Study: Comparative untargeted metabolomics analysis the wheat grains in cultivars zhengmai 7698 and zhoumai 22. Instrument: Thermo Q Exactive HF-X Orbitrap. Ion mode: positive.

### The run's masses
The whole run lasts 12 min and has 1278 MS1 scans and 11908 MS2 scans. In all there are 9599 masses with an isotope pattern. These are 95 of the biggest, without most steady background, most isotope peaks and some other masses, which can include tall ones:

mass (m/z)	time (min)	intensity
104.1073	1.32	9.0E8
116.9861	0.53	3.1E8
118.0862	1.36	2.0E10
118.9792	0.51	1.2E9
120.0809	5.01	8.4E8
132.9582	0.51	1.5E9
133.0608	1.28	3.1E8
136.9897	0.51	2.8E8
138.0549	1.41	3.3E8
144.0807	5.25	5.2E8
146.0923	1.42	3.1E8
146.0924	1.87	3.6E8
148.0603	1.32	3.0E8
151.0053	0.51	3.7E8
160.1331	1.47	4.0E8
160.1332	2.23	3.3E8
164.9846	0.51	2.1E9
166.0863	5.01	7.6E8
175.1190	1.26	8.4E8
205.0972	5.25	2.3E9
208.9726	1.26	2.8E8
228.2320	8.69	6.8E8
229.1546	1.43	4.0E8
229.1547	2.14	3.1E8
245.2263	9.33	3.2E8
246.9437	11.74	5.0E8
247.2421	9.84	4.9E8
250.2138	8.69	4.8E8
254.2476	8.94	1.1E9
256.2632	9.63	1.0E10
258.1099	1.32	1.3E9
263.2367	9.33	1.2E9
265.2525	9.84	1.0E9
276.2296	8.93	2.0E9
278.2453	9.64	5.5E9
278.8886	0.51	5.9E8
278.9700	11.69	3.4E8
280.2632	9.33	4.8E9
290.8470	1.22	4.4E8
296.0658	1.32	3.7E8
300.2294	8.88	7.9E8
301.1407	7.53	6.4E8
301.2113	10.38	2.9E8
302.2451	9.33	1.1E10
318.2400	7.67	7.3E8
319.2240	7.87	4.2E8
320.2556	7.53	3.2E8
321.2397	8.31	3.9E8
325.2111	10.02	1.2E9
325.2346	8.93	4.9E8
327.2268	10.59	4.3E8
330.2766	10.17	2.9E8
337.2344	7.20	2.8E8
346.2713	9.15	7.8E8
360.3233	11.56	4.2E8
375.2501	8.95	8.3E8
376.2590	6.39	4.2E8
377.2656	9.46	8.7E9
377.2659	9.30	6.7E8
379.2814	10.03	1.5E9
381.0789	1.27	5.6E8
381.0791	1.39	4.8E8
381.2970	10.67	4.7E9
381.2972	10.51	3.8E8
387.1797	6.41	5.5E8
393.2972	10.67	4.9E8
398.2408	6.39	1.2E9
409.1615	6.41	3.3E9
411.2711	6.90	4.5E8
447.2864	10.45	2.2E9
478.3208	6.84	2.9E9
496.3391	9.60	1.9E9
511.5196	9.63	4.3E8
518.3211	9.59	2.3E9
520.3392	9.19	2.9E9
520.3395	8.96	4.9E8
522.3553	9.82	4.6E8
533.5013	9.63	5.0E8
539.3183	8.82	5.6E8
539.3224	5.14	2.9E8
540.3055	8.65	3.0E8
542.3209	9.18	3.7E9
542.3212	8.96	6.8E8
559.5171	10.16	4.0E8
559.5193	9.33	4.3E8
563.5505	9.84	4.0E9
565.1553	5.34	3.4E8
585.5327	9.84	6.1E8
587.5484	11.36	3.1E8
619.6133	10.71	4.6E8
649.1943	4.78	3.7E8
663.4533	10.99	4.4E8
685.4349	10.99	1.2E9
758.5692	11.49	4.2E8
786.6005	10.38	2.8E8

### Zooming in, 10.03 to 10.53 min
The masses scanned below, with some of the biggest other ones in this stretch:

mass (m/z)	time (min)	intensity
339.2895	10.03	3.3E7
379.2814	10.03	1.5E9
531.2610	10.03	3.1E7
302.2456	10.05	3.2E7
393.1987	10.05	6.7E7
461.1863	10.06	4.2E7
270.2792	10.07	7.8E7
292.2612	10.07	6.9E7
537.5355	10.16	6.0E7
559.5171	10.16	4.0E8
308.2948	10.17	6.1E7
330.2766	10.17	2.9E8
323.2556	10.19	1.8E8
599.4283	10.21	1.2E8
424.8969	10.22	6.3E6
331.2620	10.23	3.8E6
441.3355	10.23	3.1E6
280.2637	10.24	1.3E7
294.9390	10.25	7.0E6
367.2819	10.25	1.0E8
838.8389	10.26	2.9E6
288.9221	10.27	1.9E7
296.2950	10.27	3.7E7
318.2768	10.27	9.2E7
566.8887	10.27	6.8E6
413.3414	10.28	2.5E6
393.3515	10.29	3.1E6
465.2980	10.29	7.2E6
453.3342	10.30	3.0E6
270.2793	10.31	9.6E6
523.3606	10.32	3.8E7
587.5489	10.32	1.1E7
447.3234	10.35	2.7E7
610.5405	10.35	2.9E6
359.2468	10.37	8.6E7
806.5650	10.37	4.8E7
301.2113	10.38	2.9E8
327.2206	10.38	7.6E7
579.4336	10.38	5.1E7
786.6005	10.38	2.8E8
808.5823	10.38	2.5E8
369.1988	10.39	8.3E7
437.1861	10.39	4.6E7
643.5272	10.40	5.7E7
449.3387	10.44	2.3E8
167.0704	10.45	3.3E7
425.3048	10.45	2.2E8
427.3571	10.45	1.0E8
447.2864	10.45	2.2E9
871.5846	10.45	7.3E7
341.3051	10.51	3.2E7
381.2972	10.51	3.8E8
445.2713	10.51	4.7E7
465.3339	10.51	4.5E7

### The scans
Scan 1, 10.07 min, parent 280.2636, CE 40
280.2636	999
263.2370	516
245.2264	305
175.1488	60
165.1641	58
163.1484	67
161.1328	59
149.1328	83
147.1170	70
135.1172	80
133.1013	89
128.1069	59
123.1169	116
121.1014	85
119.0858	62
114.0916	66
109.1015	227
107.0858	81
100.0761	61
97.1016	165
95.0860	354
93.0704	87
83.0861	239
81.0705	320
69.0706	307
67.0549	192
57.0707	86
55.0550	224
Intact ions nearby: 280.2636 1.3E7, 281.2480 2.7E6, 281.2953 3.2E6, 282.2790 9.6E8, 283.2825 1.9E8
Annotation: Tentatively the lipid FA 18:2 amide (C18H33NO, [M+H]+). Confidence 0.51.
Assigned peaks:
  55.0550 = C4H7+
  57.0707 = C4H9+
  67.0549 = C5H7+
  69.0706 = C5H9+
  81.0705 = C6H9+
  83.0861 = C6H11+
  93.0704 = C7H9+
  95.0860 = C7H11+
  97.1016 = C7H13+
  100.0761 = C5H10NO+
  107.0858 = C8H11+
  109.1015 = C8H13+
  114.0916 = C6H12NO+
  119.0858 = C9H11+
  121.1014 = C9H13+
  123.1169 = C9H15+
  128.1069 = C7H14NO+
  133.1013 = C10H13+
  135.1172 = C10H15+
  147.1170 = C11H15+
  149.1328 = C11H17+
  163.1484 = C12H19+
  165.1641 = C12H21+
  245.2264 = C18H29+
  263.2370 = C18H31O+
  280.2636 = C18H34NO+ precursor

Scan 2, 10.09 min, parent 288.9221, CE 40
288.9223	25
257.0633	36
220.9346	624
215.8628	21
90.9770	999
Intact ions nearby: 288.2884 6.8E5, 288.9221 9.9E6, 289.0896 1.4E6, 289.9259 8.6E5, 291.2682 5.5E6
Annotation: Likely inorganic or metal-containing ion. Confidence 0.65.

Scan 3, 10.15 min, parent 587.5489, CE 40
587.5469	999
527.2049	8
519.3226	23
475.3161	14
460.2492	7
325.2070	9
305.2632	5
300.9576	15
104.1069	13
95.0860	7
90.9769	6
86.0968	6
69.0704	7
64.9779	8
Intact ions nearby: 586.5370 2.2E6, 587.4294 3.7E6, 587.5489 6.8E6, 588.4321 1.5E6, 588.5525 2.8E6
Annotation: By mass alone: 104.1069 C5H14NO+, 95.0860 C7H11+, 86.0968 C5H12N+, 69.0704 C5H9+. Commonly read as 104.1069 (choline), 86.0968 (leucine or isoleucine immonium), though other structures fit. No confident formula. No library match.

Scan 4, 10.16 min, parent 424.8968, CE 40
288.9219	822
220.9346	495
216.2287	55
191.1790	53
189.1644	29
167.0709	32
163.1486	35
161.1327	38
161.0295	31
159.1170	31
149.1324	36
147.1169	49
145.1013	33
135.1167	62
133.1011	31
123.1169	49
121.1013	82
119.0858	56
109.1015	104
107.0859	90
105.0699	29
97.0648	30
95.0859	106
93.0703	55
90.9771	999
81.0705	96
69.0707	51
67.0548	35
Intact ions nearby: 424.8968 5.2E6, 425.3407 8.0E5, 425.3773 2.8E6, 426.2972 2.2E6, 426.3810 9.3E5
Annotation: By mass alone: 135.1167 C10H15+, 121.1013 C9H13+, 119.0858 C9H11+, 109.1015 C8H13+, 107.0859 C8H11+, 95.0859 C7H11+, 93.0703 C7H9+, 81.0705 C6H9+, 69.0707 C5H9+. No confident formula. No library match.

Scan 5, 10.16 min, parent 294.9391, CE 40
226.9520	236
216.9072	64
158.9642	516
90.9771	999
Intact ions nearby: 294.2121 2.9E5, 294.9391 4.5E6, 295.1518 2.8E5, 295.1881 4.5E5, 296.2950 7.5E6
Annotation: Likely salt cluster ion. Confidence 0.80.

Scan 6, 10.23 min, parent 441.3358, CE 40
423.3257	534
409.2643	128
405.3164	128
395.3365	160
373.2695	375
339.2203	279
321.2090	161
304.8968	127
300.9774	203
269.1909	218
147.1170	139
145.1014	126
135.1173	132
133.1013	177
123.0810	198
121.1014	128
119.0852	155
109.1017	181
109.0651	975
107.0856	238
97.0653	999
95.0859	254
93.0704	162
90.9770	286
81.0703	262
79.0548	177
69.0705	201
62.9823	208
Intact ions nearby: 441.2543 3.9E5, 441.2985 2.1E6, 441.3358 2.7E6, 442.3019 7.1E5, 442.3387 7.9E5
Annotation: Ion formula probably C29H45O3+. Confidence 0.78. Likely class: Steroids and steroid derivatives.
Assigned peaks:
  69.0705 = C5H9+
  79.0548 = C6H7+
  81.0703 = C6H9+
  93.0704 = C7H9+
  95.0859 = C7H11+
  97.0653 = C6H9O+
  107.0856 = C8H11+
  109.0651 = C7H9O+
  109.1017 = C8H13+
  119.0852 = C9H11+
  121.1014 = C9H13+
  123.0810 = C8H11O+
  133.1013 = C10H13+
  135.1173 = C10H15+
  145.1014 = C11H13+
  147.1170 = C11H15+
  269.1909 = C19H25O+
  405.3164 = C29H41O+
  423.3257 = C29H43O2+

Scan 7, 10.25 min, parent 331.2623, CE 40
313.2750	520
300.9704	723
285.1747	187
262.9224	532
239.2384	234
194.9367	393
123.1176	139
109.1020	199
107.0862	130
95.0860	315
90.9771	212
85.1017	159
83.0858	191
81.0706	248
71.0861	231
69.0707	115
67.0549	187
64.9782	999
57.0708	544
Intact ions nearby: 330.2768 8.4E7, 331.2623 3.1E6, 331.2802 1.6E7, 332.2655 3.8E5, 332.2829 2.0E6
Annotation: By mass alone: 123.1176 C9H15+, 109.1020 C8H13+, 107.0862 C8H11+, 95.0860 C7H11+, 85.1017 C6H13+, 83.0858 C6H11+, 81.0706 C6H9+, 71.0861 C5H11+, 69.0707 C5H9+, 67.0549 C5H7+. No confident formula. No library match. The spectrum may be mixed.

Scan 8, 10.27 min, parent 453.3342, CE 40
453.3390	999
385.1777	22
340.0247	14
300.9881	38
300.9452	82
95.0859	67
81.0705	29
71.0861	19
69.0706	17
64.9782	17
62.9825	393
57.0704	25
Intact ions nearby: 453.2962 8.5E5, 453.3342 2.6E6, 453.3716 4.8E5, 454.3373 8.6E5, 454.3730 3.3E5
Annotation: By mass alone: 95.0859 C7H11+, 81.0705 C6H9+, 57.0704 C4H9+. No confident formula. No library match.

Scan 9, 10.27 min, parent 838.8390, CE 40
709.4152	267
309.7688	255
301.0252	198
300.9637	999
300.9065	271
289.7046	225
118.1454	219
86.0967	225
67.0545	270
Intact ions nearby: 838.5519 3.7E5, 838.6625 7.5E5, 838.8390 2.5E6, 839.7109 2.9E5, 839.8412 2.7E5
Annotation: By mass alone: 86.0967 C5H12N+, 67.0545 C5H7+. Commonly read as 86.0967 (leucine or isoleucine immonium), though other structures fit. No confident formula. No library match.

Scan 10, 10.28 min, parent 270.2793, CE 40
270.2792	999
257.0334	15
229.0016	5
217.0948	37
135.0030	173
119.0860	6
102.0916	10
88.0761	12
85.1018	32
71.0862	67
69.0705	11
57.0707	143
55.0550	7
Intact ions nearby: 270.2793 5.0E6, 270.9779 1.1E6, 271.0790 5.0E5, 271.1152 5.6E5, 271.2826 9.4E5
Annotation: Ion formula C17H36NO+; adduct and structure open. Confidence 1.00.
Assigned peaks:
  57.0707 = C4H9+
  69.0705 = C5H9+
  71.0862 = C5H11+
  85.1018 = C6H13+
  88.0761 = C4H10NO+
  102.0916 = C5H12NO+
  270.2792 = C17H36NO+ precursor

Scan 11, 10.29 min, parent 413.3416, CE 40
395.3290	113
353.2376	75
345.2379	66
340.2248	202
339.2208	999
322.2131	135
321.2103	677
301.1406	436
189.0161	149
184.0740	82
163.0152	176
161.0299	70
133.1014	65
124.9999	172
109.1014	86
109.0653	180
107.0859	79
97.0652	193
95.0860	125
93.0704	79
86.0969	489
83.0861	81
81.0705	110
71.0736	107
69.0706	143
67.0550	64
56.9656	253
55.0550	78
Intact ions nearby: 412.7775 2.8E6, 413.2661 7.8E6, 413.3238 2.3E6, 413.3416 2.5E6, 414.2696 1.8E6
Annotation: By mass alone: 133.1014 C10H13+, 109.1014 C8H13+, 109.0653 C7H9O+, 107.0859 C8H11+, 97.0652 C6H9O+, 95.0860 C7H11+, 93.0704 C7H9+, 86.0969 C5H12N+, 83.0861 C6H11+, 81.0705 C6H9+, 69.0706 C5H9+, 67.0550 C5H7+. No confident formula. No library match. The spectrum may be mixed.

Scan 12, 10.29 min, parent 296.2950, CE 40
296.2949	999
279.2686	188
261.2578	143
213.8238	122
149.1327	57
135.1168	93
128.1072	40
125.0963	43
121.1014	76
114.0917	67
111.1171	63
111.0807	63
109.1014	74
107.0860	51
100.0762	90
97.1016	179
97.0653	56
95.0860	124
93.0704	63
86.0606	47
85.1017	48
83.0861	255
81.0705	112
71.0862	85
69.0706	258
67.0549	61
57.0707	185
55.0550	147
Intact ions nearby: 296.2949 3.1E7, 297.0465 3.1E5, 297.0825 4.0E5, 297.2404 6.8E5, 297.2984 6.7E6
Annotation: Level 3: related to FA 18:1 amide, with +CH2 (+14.0157 Da). 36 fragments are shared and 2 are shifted. Likely C19H37NO, observed as [M+H]+. Suggests one more CH2 (methylated form or homolog).
Assigned peaks:
  55.0550 = C4H7+
  57.0707 = C4H9+
  67.0549 = C5H7+
  69.0706 = C5H9+
  71.0862 = C5H11+
  81.0705 = C6H9+
  83.0861 = C6H11+
  85.1017 = C6H13+
  86.0606 = C4H8NO+
  93.0704 = C7H9+
  95.0860 = C7H11+
  97.0653 = C6H9O+
  97.1016 = C7H13+
  100.0762 = C5H10NO+
  107.0860 = C8H11+
  109.1014 = C8H13+
  111.0807 = C7H11O+
  111.1171 = C8H15+
  114.0917 = C6H12NO+
  121.1014 = C9H13+
  125.0963 = C8H13O+
  128.1072 = C7H14NO+
  135.1168 = C10H15+
  149.1327 = C11H17+
  261.2578 = C19H33+
  279.2686 = C19H35O+
  296.2949 = C19H38NO+ precursor

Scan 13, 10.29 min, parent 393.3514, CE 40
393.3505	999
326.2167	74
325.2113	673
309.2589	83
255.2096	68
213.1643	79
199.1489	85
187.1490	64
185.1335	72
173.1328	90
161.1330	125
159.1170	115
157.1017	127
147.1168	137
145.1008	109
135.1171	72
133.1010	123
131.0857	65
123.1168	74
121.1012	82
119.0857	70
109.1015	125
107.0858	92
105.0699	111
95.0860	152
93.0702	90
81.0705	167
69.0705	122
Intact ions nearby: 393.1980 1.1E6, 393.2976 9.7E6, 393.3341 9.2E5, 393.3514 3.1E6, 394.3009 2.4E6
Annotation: Ion formula probably C29H45+. Another ion of the same compound would help confirm this. Confidence 0.59. The spectrum may be mixed.
Assigned peaks:
  69.0705 = C5H9+
  81.0705 = C6H9+
  93.0702 = C7H9+
  95.0860 = C7H11+
  105.0699 = C8H9+
  107.0858 = C8H11+
  109.1015 = C8H13+
  119.0857 = C9H11+
  121.1012 = C9H13+
  123.1168 = C9H15+
  131.0857 = C10H11+
  133.1010 = C10H13+
  135.1171 = C10H15+
  145.1008 = C11H13+
  147.1168 = C11H15+
  157.1017 = C12H13+
  159.1170 = C12H15+
  161.1330 = C12H17+
  173.1328 = C13H17+
  185.1335 = C14H17+
  187.1490 = C14H19+
  199.1489 = C15H19+
  213.1643 = C16H21+
  309.2589 = C23H33+
  393.3505 = C29H45+ precursor

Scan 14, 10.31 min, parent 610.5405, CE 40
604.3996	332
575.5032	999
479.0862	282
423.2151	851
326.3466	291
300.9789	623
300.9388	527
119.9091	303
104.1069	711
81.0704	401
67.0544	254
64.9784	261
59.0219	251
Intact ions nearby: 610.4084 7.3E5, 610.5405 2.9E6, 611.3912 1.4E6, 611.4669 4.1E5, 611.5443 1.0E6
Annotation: Ion formula probably C37H72NO5+.

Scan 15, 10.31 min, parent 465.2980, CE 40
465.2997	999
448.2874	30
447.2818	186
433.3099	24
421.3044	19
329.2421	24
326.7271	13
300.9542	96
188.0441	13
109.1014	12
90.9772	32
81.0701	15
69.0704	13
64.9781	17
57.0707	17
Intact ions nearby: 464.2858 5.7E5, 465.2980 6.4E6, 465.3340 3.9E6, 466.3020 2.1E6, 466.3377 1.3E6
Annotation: By mass alone: 109.1014 C8H13+, 81.0701 C6H9+, 69.0704 C5H9+. No confident formula. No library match.

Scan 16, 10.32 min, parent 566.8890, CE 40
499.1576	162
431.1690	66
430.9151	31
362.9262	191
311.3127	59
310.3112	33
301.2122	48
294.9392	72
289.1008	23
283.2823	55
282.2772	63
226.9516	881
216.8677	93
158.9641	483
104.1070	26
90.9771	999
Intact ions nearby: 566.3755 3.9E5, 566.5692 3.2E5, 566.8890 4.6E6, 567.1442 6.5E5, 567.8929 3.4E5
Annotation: Likely salt cluster ion. Confidence 0.80.

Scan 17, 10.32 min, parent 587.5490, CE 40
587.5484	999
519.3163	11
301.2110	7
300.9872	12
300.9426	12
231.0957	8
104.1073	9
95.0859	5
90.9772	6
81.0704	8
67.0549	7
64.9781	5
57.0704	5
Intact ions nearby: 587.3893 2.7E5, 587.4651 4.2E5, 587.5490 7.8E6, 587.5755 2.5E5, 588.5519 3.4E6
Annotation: Ion formula C36H72N2NaO2+; adduct and structure open. Another ion of the same compound would help confirm this.

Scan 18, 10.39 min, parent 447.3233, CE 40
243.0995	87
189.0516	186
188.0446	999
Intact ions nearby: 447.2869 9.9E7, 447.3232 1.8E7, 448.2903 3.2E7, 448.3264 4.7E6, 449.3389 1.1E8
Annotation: Ion formula probably C29H44NaO2+. Another ion of the same compound would help confirm this. The spectrum may be mixed.

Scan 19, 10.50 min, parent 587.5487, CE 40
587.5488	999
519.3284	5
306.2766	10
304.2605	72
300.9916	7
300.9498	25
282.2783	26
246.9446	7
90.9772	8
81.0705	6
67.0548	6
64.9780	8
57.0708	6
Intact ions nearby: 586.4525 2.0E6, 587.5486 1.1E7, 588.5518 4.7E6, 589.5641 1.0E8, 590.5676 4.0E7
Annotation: Ion formula C36H72N2NaO2+; adduct and structure open. Another ion of the same compound would help confirm this.

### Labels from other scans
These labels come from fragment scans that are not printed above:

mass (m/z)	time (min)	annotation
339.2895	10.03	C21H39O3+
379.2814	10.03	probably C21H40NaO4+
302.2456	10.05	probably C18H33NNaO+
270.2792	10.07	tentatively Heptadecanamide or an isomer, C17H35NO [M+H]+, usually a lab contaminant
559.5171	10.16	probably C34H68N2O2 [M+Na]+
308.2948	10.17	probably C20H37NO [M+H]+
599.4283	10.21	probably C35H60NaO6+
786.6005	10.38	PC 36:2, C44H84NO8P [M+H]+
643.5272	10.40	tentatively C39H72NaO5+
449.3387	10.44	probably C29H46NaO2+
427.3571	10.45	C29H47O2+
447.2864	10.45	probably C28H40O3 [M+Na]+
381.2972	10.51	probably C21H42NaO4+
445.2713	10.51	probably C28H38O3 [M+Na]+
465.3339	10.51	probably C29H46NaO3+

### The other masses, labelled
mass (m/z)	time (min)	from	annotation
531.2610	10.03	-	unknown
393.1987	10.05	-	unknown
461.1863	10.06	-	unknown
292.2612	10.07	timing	probably [M+Na]+ of the molecule that gives 270.2792 (tentatively Heptadecanamide or an isomer), usually a lab contaminant
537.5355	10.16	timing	probably [M+H]+ of the molecule that gives 559.5171 (C34H68N2O2)
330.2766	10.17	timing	probably [M+Na]+ of the molecule that gives 308.2948 (C20H37NO)
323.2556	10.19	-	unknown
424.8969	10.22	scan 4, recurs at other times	unknown (perhaps background, or a peak's tail)
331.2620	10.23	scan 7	unknown
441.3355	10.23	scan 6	tentatively C29H45O3+
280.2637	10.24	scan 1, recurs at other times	tentatively FA 18:2 amide, C18H33NO [M+H]+ (perhaps background, or a peak's tail)
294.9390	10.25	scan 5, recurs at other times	probably a salt cluster ion (perhaps background, or a peak's tail)
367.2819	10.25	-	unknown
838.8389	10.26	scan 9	unknown
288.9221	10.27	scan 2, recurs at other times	probably an inorganic or metal-containing ion (perhaps background, or a peak's tail)
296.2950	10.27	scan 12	probably C19H37NO [M+H]+
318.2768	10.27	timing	probably [M+Na]+ of the molecule that gives 296.2950 (C19H37NO)
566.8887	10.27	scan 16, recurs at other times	probably a salt cluster ion (perhaps background, or a peak's tail)
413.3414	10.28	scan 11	unknown
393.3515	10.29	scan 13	tentatively C29H45+ (the spectrum may be mixed)
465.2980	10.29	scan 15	unknown
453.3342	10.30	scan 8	unknown
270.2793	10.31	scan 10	C17H36NO+
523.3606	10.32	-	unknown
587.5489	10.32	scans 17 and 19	probably C36H72N2NaO2+
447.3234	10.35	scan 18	tentatively C29H44NaO2+ (the spectrum may be mixed)
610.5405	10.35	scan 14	tentatively C37H72NO5+
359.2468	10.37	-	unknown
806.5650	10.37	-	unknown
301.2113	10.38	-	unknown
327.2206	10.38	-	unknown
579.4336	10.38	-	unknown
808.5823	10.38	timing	probably [M+Na]+ of the molecule that gives 786.6005 (PC 36:2)
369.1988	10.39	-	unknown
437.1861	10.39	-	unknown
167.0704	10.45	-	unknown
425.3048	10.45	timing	probably [M+H]+ of the molecule that gives 447.2864 (C28H40O3)
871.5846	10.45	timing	probably [2M+Na]+ of the molecule that gives 447.2864 (C28H40O3)
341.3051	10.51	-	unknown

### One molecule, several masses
- At 10.07 min, 2 masses probably come from one molecule, tentatively Heptadecanamide or an isomer (C17H35NO), usually a lab contaminant: 270.2792 [M+H]+ and 292.2612 [M+Na]+.
- At 10.16 min, 2 masses probably come from one molecule, C34H68N2O2: 559.5171 [M+Na]+ and 537.5355 [M+H]+.
- At 10.17 min, 2 masses probably come from one molecule, C20H37NO: 308.2948 [M+H]+ and 330.2766 [M+Na]+.
- At 10.27 min, 2 masses probably come from one molecule, C19H37NO: 296.2950 [M+H]+ and 318.2768 [M+Na]+.
- At 10.38 min, 2 masses probably come from one molecule, PC 36:2 (C44H84NO8P): 786.6005 [M+H]+ and 808.5823 [M+Na]+.
- At 10.45 min, 3 masses probably come from one molecule, C28H40O3: 447.2864 [M+Na]+, 425.3048 [M+H]+ and 871.5846 [2M+Na]+.